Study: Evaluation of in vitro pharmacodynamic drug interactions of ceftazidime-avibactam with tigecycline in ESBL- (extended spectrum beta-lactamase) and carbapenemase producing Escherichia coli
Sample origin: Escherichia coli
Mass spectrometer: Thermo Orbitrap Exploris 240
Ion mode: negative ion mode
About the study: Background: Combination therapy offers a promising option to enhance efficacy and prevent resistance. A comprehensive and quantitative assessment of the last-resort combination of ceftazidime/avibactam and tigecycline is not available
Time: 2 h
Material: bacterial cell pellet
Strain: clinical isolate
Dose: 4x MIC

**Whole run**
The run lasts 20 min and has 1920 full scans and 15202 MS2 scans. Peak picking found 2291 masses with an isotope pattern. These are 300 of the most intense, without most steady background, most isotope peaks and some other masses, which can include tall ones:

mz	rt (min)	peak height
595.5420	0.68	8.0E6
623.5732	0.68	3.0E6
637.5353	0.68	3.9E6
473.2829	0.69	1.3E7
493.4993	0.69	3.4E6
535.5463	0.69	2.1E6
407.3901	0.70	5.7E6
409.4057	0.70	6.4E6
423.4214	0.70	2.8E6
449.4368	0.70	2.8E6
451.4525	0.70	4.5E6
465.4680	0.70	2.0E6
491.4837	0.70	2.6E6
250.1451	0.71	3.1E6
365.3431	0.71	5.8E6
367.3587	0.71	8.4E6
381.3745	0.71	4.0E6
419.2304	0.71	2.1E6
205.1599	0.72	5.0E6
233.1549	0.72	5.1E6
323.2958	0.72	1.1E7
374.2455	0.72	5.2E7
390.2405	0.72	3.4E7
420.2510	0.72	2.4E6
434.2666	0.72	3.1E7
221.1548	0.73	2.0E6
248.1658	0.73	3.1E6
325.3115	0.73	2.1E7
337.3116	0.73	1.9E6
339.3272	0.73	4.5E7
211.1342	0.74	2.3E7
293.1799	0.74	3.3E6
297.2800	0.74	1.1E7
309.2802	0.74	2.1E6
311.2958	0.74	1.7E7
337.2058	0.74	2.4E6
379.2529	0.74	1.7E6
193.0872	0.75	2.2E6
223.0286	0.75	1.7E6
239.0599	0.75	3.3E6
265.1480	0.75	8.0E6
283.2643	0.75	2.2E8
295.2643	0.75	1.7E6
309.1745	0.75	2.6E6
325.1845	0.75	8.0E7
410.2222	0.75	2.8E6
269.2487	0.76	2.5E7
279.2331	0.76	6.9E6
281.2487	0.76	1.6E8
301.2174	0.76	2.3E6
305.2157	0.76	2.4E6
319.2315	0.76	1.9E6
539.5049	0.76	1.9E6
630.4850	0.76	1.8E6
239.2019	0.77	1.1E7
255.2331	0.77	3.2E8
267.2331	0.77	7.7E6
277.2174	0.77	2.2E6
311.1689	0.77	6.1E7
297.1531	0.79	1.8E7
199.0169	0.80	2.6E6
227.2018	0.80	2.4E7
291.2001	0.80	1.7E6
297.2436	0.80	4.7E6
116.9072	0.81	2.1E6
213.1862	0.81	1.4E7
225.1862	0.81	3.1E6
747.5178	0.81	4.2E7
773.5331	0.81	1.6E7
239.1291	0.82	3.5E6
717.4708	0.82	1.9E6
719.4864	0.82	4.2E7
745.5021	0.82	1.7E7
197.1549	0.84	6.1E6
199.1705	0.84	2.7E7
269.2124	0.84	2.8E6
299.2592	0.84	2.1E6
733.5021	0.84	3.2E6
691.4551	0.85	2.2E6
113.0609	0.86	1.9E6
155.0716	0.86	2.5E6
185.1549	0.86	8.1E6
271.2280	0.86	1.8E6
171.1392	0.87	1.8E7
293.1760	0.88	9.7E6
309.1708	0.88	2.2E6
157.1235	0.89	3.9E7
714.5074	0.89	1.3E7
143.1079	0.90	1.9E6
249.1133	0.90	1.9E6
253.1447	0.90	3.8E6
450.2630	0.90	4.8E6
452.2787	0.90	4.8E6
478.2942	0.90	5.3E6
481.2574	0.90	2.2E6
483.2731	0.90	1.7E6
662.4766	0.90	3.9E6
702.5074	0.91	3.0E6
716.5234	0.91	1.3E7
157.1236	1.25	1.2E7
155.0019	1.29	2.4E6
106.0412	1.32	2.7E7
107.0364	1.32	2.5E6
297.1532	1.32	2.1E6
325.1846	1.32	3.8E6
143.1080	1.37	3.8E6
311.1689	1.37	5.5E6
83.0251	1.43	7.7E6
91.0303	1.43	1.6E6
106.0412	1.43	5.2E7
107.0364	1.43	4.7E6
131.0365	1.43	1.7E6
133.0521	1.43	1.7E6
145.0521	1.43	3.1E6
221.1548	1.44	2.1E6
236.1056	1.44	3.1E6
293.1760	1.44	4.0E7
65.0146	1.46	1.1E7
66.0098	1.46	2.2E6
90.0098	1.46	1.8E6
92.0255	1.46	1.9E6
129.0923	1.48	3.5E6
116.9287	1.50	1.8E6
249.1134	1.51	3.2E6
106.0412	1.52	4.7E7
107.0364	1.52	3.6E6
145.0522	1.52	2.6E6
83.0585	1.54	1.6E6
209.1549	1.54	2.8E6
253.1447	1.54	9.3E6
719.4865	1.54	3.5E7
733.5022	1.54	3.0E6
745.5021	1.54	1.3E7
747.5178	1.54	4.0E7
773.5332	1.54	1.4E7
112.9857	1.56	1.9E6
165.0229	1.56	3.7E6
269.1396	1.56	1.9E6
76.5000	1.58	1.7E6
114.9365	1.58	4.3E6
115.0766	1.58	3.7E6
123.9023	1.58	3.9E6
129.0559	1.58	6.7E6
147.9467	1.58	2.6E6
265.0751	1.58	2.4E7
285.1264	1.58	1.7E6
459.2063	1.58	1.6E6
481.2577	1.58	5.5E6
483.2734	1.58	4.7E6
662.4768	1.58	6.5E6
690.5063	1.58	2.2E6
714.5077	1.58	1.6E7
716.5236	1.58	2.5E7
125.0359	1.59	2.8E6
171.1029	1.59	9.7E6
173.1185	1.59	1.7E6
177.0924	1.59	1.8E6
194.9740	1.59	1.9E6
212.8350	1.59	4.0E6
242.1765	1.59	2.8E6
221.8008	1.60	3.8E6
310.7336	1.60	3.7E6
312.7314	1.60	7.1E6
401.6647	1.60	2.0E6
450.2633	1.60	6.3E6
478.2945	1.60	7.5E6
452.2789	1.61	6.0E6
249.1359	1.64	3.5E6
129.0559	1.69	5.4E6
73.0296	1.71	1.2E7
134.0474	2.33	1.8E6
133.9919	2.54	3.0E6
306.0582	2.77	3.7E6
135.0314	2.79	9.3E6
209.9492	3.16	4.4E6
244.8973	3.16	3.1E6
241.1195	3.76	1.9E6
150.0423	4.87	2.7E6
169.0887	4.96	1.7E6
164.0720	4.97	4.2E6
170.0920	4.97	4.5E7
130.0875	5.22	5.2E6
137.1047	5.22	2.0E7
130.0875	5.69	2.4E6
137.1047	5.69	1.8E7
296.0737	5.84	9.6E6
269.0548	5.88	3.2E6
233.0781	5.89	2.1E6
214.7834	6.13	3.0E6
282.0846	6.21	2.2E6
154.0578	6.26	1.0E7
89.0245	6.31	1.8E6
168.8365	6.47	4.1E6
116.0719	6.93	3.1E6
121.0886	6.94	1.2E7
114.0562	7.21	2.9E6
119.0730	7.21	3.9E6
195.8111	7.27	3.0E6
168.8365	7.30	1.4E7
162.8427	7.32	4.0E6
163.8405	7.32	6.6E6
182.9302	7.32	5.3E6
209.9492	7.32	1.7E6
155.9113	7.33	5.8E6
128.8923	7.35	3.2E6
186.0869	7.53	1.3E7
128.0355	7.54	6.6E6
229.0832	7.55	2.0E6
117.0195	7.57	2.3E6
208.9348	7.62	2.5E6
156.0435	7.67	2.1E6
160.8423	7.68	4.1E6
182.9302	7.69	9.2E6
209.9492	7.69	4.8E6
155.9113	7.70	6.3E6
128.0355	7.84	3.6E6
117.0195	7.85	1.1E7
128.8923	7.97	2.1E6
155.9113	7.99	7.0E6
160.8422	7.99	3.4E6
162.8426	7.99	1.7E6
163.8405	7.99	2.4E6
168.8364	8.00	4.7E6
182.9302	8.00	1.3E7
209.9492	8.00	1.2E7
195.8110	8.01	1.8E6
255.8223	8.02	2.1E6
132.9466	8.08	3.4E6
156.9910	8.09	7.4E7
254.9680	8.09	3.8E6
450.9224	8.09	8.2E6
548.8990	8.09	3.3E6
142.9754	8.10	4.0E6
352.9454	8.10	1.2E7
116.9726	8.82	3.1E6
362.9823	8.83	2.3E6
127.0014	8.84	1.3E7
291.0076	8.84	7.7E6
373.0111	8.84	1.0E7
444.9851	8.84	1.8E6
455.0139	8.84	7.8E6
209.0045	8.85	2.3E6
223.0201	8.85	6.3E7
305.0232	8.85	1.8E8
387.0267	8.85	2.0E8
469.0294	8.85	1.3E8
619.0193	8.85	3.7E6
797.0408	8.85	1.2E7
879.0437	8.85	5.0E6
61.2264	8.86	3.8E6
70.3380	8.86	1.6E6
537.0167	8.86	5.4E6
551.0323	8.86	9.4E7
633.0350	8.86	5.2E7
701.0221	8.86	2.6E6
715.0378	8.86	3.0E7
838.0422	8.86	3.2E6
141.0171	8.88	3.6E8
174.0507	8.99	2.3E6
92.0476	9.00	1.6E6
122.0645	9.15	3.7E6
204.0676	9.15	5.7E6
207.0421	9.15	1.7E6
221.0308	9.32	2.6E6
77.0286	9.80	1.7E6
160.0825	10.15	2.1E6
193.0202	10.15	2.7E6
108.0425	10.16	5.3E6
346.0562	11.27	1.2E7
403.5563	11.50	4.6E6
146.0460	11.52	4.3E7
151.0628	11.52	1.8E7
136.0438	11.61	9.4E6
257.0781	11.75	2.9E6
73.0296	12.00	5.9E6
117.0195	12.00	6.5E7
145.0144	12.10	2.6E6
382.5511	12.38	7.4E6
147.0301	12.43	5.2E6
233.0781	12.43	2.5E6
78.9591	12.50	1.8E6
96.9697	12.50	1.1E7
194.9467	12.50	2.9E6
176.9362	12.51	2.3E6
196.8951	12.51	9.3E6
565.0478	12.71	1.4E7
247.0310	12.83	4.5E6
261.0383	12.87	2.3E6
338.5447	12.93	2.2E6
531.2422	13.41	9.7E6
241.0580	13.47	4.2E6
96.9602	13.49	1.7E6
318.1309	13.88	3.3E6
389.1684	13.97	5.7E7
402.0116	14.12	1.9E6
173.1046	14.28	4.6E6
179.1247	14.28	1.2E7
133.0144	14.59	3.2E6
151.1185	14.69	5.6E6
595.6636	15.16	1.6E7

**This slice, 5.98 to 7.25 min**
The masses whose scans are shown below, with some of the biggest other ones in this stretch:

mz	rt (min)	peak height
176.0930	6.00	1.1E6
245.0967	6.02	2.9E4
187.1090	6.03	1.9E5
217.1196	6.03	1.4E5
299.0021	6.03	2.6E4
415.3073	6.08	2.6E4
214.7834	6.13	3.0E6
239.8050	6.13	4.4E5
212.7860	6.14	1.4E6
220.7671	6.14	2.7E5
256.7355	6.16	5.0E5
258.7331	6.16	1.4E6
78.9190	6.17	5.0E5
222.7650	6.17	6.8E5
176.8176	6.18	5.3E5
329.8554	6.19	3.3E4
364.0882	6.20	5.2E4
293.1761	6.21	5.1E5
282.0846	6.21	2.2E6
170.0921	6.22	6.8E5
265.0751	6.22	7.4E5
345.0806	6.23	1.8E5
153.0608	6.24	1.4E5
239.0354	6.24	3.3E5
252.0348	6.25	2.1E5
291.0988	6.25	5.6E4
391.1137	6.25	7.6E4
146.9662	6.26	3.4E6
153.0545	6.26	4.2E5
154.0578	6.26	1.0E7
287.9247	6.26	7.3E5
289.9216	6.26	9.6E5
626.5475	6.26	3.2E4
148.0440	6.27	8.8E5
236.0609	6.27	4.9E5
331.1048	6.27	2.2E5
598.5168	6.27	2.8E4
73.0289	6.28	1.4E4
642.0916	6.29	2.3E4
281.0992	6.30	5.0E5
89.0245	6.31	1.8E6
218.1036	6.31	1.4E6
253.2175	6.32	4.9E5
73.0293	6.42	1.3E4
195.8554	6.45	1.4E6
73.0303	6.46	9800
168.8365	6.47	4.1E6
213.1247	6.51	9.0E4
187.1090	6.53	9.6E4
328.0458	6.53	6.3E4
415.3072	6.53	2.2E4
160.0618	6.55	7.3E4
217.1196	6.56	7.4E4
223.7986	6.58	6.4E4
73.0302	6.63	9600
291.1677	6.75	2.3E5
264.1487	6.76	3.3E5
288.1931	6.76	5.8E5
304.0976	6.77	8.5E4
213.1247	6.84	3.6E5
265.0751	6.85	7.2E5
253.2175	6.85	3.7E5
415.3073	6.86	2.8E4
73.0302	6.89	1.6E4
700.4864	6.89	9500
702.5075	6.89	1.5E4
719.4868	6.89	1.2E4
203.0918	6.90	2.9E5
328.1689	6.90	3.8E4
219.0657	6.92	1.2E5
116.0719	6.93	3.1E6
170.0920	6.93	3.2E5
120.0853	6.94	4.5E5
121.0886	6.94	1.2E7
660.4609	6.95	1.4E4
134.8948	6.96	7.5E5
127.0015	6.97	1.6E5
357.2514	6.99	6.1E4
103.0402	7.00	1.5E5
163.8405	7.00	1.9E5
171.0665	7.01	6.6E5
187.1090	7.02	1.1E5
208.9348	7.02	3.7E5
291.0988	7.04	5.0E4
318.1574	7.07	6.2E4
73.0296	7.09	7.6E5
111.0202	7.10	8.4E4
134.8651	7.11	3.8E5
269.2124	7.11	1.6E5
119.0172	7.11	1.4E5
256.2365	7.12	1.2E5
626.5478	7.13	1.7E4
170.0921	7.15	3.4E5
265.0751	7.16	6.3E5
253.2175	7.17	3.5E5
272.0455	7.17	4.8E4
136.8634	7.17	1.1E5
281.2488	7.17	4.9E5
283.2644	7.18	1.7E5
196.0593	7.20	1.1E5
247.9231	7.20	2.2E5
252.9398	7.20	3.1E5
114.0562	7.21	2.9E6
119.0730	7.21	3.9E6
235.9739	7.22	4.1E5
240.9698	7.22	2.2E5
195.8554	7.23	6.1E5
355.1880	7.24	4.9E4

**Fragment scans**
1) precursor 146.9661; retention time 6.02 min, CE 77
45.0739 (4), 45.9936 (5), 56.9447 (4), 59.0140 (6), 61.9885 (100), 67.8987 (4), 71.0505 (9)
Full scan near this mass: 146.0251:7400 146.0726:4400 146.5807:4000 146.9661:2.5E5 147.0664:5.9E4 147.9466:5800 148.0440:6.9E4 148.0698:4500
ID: Not annotated.

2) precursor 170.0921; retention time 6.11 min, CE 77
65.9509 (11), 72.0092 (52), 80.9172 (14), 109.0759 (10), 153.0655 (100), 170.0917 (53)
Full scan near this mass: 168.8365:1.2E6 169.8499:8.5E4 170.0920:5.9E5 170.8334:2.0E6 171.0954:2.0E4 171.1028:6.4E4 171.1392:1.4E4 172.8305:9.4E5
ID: Mass differences fit NH3 to 153.0655.

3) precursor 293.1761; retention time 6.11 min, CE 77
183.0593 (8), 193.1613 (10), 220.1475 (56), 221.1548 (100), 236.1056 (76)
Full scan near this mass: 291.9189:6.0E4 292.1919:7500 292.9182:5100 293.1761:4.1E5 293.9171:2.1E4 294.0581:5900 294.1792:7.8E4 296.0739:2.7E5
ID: Formula candidates: C17H25O4- 0.90.

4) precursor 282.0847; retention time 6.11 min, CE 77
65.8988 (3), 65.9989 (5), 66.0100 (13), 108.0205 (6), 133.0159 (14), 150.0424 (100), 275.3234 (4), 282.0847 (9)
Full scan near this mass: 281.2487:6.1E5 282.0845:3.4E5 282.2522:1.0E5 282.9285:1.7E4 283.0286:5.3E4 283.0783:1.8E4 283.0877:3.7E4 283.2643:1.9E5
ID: [M-H]- of C10H13N5O5, probably Guanosine, Nc1nc2c(ncn2C2OC(CO)C(O)C2O)c(=O)[nH]1. (p = 0.83).
Chance of each structure for C10H13N5O5 [M-H]-:
- Guanosine, Nc1nc2c(ncn2C2OC(CO)C(O)C2O)c(=O)[nH]1 83%
- something else 17%

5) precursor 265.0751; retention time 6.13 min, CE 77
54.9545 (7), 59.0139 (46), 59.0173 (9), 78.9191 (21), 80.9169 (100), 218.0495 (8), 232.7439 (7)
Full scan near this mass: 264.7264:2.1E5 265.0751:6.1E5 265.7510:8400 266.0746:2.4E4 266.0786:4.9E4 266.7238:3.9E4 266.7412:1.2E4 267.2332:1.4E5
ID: Best ion formula, uncertain: C10H17O6S-. This scan alone may not settle the call. Much of the strong signal is not assigned to this ion.

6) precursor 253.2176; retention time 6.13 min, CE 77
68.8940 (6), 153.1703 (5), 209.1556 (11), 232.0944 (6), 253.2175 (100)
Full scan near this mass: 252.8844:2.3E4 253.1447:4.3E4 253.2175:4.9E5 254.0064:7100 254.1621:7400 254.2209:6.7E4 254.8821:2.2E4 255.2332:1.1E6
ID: A weak lead: FA 16:1, C16H30O2, [M-H]-.

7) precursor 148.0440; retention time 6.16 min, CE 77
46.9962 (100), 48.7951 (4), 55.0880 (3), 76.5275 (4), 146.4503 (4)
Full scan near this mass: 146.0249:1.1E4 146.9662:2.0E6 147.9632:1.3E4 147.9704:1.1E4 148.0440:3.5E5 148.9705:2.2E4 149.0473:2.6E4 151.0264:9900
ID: [M-H]- of C5H11NO2S; a weak lead is Methionine, CSCCC(N)C(=O)O or something close to it. This scan alone may not settle the call. (p = 0.58).
Chance of each structure for C5H11NO2S [M-H]-:
- Methionine, CSCCC(N)C(=O)O 43%
- something else 57%

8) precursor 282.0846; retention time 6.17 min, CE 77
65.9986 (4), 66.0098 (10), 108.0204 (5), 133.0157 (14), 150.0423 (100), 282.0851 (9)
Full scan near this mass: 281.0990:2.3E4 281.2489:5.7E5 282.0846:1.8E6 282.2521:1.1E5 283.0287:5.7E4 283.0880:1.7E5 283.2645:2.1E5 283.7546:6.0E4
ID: [M-H]- of C10H13N5O5, probably Guanosine, Nc1nc2c(ncn2C2OC(CO)C(O)C2O)c(=O)[nH]1. (p = 0.83). Class: Purine nucleosides.
Chance of each structure for C10H13N5O5 [M-H]-:
- Guanosine, Nc1nc2c(ncn2C2OC(CO)C(O)C2O)c(=O)[nH]1 83%
- something else 17%

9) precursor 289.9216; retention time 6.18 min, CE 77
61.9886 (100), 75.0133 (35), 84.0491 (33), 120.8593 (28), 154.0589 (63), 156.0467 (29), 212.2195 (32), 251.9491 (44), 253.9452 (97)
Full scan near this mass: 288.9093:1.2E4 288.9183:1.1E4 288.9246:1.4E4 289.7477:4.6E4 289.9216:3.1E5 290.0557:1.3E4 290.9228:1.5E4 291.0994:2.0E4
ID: Likely inorganic or metal-containing ion. This scan alone may not settle the call. (p = 0.78)

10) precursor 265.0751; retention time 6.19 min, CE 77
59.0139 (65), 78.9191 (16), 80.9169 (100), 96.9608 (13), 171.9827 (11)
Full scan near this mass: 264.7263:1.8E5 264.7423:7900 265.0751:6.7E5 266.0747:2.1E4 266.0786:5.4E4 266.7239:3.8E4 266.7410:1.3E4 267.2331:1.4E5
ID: Best ion formula, uncertain: C10H17O6S-. This scan alone may not settle the call. Much of the strong signal is not assigned to this ion.

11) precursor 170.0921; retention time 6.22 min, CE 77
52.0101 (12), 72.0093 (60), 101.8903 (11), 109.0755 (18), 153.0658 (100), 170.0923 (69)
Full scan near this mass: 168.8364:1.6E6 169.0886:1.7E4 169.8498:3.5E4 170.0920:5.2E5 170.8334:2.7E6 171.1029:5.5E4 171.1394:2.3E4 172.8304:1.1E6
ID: Mass differences fit NH3 to 153.0658.

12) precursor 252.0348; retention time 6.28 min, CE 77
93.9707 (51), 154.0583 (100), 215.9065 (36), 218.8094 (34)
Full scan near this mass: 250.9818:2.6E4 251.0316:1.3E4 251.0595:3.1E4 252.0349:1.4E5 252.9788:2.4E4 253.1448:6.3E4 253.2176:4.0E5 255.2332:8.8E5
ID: Likely inorganic or metal-containing ion. (p = 0.65)

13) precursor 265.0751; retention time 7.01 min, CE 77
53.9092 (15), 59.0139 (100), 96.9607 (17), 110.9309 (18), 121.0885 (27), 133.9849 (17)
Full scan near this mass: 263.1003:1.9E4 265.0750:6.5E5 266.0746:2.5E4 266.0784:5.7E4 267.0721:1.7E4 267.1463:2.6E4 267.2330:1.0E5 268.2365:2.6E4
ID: Ion C10H17O6S-, likely [M-H]- of C10H18O6S; structure open. This scan alone may not settle the call. (p = 0.80)

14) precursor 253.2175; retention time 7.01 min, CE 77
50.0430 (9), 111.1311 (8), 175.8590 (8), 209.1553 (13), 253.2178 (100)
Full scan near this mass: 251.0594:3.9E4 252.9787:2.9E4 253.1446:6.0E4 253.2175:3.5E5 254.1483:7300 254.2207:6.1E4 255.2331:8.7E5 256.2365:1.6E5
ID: Ion C16H29O2-, likely [M-H]- of C16H30O2; structure open.

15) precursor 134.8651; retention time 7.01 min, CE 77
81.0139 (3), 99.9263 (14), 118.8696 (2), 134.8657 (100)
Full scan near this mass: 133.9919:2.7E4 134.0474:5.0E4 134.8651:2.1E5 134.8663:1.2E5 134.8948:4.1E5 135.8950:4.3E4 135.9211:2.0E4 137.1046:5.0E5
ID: Likely inorganic or metal-containing ion. This scan alone may not settle the call. (p = 0.78) The spectrum may be mixed.

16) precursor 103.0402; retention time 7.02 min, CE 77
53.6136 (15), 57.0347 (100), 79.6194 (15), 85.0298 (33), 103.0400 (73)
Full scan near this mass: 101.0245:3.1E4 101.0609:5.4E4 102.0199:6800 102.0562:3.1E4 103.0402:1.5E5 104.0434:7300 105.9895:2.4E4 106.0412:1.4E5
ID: The ion is C4H7O3-. (p = 1.00)

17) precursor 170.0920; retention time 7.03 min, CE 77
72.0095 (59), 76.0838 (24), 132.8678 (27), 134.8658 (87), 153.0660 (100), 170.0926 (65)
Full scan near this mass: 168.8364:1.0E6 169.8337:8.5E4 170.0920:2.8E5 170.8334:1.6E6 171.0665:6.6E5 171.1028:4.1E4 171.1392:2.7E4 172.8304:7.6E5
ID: Mass differences fit NH3 to 153.0660.

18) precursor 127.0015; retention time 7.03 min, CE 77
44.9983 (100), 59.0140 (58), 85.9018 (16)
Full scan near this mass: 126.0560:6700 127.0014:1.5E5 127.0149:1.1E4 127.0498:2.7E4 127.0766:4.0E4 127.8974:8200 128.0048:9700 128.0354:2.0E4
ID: Probably not a sample metabolite as such: salt cluster ion, C3H4O4Na-. This scan alone may not settle the call. (p = 0.95)

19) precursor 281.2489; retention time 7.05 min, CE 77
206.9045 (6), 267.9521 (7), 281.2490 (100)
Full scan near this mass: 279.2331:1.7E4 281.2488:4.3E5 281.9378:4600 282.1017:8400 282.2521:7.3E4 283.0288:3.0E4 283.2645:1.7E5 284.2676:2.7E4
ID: The ion is C18H33O2-. This scan alone may not settle the call.

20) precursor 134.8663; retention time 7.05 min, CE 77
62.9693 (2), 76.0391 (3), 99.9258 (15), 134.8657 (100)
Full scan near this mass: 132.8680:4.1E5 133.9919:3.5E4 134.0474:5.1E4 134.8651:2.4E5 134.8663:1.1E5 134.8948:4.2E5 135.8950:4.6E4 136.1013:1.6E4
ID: Likely inorganic or metal-containing ion. This scan alone may not settle the call. (p = 0.78) The spectrum may be mixed.

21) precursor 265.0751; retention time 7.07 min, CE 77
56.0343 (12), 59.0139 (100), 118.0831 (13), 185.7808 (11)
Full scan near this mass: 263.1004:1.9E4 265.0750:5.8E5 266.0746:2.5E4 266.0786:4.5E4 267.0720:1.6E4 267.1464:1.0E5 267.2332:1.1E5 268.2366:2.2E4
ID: Best ion formula, uncertain: C10H17O6S-. (p = 0.62)

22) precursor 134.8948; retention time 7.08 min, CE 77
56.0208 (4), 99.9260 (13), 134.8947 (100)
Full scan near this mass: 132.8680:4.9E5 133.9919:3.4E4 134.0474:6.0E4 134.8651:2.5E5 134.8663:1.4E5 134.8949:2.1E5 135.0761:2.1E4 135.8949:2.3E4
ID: Likely inorganic or metal-containing ion. This scan alone may not settle the call. (p = 0.78) The spectrum may be mixed.

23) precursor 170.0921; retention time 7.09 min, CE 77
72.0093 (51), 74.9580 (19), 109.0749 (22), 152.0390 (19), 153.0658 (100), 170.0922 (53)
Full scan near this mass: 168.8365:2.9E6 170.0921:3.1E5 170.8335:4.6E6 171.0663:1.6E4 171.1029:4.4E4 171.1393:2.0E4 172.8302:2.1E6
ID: Mass differences fit NH3 to 153.0658.

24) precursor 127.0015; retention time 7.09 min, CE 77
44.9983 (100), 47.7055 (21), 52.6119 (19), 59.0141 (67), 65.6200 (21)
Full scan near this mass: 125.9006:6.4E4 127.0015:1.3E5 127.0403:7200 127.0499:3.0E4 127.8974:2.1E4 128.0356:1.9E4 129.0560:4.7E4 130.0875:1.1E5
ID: Probably not a sample metabolite as such: salt cluster ion, C3H4O4Na-. (p = 0.97)

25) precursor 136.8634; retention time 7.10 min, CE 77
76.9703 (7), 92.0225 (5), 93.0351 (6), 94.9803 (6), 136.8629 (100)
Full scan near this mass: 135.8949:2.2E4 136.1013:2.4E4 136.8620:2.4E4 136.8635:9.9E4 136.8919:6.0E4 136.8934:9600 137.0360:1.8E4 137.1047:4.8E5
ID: Likely inorganic or metal-containing ion. This scan alone may not settle the call. (p = 0.76) The spectrum may be mixed.

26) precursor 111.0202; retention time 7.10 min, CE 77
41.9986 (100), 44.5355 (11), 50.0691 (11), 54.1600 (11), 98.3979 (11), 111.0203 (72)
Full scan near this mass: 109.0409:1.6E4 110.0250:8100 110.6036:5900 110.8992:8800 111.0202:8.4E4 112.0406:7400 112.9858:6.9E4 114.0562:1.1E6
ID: The ion is C4H3N2O2-. This scan alone may not settle the call. (p = 0.98)

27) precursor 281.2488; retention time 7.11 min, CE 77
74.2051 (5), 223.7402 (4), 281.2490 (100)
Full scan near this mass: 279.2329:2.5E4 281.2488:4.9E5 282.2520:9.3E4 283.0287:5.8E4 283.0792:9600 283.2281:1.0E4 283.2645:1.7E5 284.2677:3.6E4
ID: The ion is C18H33O2-. This scan alone may not settle the call.

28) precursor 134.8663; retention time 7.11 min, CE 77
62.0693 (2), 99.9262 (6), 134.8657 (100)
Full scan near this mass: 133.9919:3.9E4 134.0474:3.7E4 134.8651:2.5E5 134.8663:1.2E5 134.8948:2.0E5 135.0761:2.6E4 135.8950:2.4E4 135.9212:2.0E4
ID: Likely inorganic or metal-containing ion. This scan alone may not settle the call. (p = 0.78) The spectrum may be mixed.

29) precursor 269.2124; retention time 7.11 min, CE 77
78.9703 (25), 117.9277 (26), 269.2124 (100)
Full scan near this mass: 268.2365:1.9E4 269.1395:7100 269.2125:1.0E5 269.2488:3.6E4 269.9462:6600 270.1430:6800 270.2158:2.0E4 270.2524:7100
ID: Best ion formula, uncertain: C16H29O3-. This scan alone may not settle the call.

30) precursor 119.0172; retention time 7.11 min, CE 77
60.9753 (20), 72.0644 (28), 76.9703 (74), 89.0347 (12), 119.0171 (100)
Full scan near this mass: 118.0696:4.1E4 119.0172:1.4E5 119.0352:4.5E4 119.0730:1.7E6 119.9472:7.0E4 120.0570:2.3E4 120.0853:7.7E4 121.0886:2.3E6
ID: Best ion formula, uncertain: C4H7O2S-. (p = 0.52) The spectrum may be mixed.

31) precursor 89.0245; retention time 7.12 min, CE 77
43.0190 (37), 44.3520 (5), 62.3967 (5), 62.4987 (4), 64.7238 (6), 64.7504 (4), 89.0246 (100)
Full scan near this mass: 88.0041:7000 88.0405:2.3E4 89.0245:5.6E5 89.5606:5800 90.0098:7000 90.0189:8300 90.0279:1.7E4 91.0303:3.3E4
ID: The ion is C3H5O3-. This scan alone may not settle the call. (p = 0.98)

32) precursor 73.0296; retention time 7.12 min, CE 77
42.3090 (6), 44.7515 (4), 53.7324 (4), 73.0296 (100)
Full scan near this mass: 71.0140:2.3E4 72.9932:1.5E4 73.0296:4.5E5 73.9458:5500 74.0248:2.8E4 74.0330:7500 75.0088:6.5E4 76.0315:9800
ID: The ion is C3H5O2-. This scan alone may not settle the call.

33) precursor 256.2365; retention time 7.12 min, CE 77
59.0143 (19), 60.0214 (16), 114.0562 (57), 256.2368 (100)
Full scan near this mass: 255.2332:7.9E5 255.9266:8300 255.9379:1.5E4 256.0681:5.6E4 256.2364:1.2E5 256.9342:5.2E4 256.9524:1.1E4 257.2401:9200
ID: Best ion formula, uncertain: C16H31O2-. The selected precursor is its M+1 isotope peak.

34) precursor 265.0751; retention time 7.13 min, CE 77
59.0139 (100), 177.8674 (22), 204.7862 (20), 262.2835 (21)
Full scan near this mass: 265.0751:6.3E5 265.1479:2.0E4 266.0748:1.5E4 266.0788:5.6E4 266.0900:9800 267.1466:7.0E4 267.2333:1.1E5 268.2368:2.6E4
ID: Ion C10H17O6S-, likely [M-H]- of C10H18O6S; structure open. This scan alone may not settle the call. (p = 0.71)

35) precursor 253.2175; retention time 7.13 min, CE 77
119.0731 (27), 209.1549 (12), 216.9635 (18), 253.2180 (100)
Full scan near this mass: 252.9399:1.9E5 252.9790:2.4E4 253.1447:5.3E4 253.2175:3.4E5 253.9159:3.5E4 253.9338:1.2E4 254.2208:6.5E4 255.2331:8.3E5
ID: Best ion formula, uncertain: C16H29O2-.

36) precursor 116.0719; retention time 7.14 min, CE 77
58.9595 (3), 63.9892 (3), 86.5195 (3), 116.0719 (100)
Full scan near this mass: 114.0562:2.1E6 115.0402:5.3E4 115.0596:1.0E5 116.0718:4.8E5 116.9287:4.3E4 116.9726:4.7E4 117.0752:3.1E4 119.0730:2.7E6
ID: The ion is C5H10NO2-. This scan alone may not settle the call.

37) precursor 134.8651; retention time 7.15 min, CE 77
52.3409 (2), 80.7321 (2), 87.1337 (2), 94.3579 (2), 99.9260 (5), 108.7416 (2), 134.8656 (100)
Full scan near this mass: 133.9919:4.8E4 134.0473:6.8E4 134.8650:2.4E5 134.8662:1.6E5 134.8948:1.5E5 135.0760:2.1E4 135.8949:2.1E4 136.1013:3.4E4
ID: Likely inorganic or metal-containing ion. This scan alone may not settle the call. (p = 0.78) The spectrum may be mixed.

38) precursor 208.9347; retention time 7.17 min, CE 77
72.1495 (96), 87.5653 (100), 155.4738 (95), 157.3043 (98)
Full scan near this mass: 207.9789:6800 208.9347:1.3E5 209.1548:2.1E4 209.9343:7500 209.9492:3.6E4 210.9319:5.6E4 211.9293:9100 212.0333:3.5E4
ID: Likely inorganic or metal-containing ion. This scan alone may not settle the call. (p = 0.70)

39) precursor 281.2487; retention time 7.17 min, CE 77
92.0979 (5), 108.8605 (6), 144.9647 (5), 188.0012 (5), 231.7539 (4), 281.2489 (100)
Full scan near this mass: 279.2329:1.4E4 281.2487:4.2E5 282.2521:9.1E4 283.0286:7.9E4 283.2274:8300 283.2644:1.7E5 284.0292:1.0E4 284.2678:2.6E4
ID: The ion is C18H33O2-.

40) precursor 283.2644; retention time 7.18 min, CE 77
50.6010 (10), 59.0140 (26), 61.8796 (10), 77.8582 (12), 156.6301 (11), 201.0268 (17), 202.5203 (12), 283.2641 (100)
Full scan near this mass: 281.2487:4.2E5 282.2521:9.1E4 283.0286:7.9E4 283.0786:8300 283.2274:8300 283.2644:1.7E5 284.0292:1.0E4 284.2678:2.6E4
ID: Ion C18H35O2-, likely [M-H]- of C18H36O2; structure open.

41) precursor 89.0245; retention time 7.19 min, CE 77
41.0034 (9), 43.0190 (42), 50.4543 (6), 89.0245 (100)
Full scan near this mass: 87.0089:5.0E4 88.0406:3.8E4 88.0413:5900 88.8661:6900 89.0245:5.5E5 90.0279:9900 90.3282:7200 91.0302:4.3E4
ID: The ion is C3H5O3-. (p = 1.00)

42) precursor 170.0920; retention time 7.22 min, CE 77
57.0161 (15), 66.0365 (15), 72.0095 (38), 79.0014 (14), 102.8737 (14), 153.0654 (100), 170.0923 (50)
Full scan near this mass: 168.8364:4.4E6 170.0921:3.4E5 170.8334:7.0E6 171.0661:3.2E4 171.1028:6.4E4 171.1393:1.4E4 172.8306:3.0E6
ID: Mass differences fit NH3 to 153.0654.

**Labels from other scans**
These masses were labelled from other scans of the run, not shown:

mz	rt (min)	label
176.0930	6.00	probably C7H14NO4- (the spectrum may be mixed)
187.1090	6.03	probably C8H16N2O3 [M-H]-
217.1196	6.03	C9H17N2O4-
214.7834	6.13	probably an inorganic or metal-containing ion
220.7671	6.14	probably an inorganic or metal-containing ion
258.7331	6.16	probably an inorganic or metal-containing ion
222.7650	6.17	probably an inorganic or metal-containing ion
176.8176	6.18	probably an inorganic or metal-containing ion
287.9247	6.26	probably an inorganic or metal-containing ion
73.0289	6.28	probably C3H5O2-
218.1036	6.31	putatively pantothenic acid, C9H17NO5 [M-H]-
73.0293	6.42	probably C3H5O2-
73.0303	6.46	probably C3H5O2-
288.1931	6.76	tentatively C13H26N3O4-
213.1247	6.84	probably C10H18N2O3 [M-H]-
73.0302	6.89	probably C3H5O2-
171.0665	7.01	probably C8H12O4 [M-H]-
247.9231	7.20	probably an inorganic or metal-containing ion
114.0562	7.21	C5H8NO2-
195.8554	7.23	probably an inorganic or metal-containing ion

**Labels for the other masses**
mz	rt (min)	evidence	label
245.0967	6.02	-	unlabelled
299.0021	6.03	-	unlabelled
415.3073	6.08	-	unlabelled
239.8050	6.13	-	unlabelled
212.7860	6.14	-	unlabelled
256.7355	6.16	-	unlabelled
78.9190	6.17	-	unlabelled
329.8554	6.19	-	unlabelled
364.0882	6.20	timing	probably [M-H+CH3COONa]- of the molecule that gives 282.0846 (likely Guanosine)
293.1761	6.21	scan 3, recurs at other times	unlabelled (perhaps background, or a peak's tail)
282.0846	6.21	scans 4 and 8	likely Guanosine, C10H13N5O5 [M-H]-
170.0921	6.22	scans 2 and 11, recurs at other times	unlabelled (perhaps background, or a peak's tail)
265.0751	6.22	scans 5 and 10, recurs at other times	tentatively C10H17O6S- (the spectrum may be mixed) (perhaps background, or a peak's tail)
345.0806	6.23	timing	probably [M+NO3]- of the molecule that gives 282.0846 (likely Guanosine)
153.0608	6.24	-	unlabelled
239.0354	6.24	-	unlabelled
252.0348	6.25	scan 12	probably an inorganic or metal-containing ion
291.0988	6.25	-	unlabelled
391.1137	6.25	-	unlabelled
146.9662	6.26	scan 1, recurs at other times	unlabelled (perhaps background, or a peak's tail)
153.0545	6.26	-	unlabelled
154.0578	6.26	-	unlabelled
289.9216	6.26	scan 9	probably an inorganic or metal-containing ion
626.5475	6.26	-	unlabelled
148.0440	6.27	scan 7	tentatively Methionine or an isomer, C5H11NO2S [M-H]-
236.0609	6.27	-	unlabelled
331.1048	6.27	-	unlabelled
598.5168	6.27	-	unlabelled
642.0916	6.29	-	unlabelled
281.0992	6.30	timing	probably [M+NO3]- of the molecule that gives 218.1036 (putatively pantothenic acid)
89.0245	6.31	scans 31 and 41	probably C3H5O3-
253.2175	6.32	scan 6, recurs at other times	tentatively FA 16:1, C16H30O2 [M-H]- (perhaps background, or a peak's tail)
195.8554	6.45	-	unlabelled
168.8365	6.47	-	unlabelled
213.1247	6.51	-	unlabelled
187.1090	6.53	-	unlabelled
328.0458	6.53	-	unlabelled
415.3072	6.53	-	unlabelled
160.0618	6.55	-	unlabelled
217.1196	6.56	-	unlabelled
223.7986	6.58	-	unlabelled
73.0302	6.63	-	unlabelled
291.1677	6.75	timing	probably [M+NO3]- of the molecule that gives 288.1931 (tentatively C11H23N3O2)
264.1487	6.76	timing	probably [M+Cl]- of the molecule that gives 288.1931 (tentatively C11H23N3O2)
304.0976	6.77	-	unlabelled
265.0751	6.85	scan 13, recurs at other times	probably C10H18O6S [M-H]- (perhaps background, or a peak's tail)
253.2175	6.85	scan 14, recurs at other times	probably C16H30O2 [M-H]- (perhaps background, or a peak's tail)
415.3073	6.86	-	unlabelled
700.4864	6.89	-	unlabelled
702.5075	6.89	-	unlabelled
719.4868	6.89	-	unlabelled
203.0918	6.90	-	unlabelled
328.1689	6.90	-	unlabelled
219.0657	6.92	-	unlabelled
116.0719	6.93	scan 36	probably C5H10NO2-
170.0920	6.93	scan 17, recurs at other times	unlabelled (perhaps background, or a peak's tail)
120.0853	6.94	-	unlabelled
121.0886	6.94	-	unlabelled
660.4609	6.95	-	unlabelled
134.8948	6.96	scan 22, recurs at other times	probably an inorganic or metal-containing ion (perhaps background, or a peak's tail)
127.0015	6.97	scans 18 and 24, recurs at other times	probably a salt cluster ion (perhaps background, or a peak's tail)
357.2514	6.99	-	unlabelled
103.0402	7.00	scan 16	C4H7O3-
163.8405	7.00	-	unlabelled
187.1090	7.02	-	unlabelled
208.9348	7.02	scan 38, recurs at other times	probably an inorganic or metal-containing ion (perhaps background, or a peak's tail)
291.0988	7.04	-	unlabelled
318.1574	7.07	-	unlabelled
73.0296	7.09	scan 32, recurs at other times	probably C3H5O2- (perhaps background, or a peak's tail)
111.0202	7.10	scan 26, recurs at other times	probably C4H3N2O2- (perhaps background, or a peak's tail)
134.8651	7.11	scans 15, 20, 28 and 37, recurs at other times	probably an inorganic or metal-containing ion (perhaps background, or a peak's tail)
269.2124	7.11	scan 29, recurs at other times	tentatively C16H29O3- (perhaps background, or a peak's tail)
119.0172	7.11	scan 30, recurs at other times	tentatively C4H7O2S- (the spectrum may be mixed) (perhaps background, or a peak's tail)
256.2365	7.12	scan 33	perhaps an isotope peak of C16H31O2-
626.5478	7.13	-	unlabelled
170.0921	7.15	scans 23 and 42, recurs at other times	unlabelled (perhaps background, or a peak's tail)
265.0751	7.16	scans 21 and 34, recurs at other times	probably C10H18O6S [M-H]- (perhaps background, or a peak's tail)
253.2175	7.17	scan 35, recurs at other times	tentatively C16H29O2- (perhaps background, or a peak's tail)
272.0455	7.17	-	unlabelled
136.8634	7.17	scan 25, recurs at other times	probably an inorganic or metal-containing ion (perhaps background, or a peak's tail)
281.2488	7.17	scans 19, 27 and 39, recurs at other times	probably C18H33O2- (perhaps background, or a peak's tail)
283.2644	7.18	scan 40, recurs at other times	probably C18H36O2 [M-H]- (perhaps background, or a peak's tail)
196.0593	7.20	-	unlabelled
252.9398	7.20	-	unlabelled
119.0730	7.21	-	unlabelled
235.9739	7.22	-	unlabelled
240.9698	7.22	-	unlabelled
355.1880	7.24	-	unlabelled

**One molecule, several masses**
- At 6.21 min, 3 masses probably come from one molecule, likely Guanosine (C10H13N5O5): 282.0846 [M-H]-, 345.0806 [M+NO3]- and 364.0882 [M-H+CH3COONa]-.
- At 6.31 min, 2 masses probably come from one molecule, putatively pantothenic acid (C9H17NO5): 218.1036 [M-H]- and 281.0992 [M+NO3]-.
- At 6.76 min, 3 masses probably come from one molecule, C11H23N3O2: 288.1931 [M+CH3COO]-, 264.1487 [M+Cl]- and 291.1677 [M+NO3]-.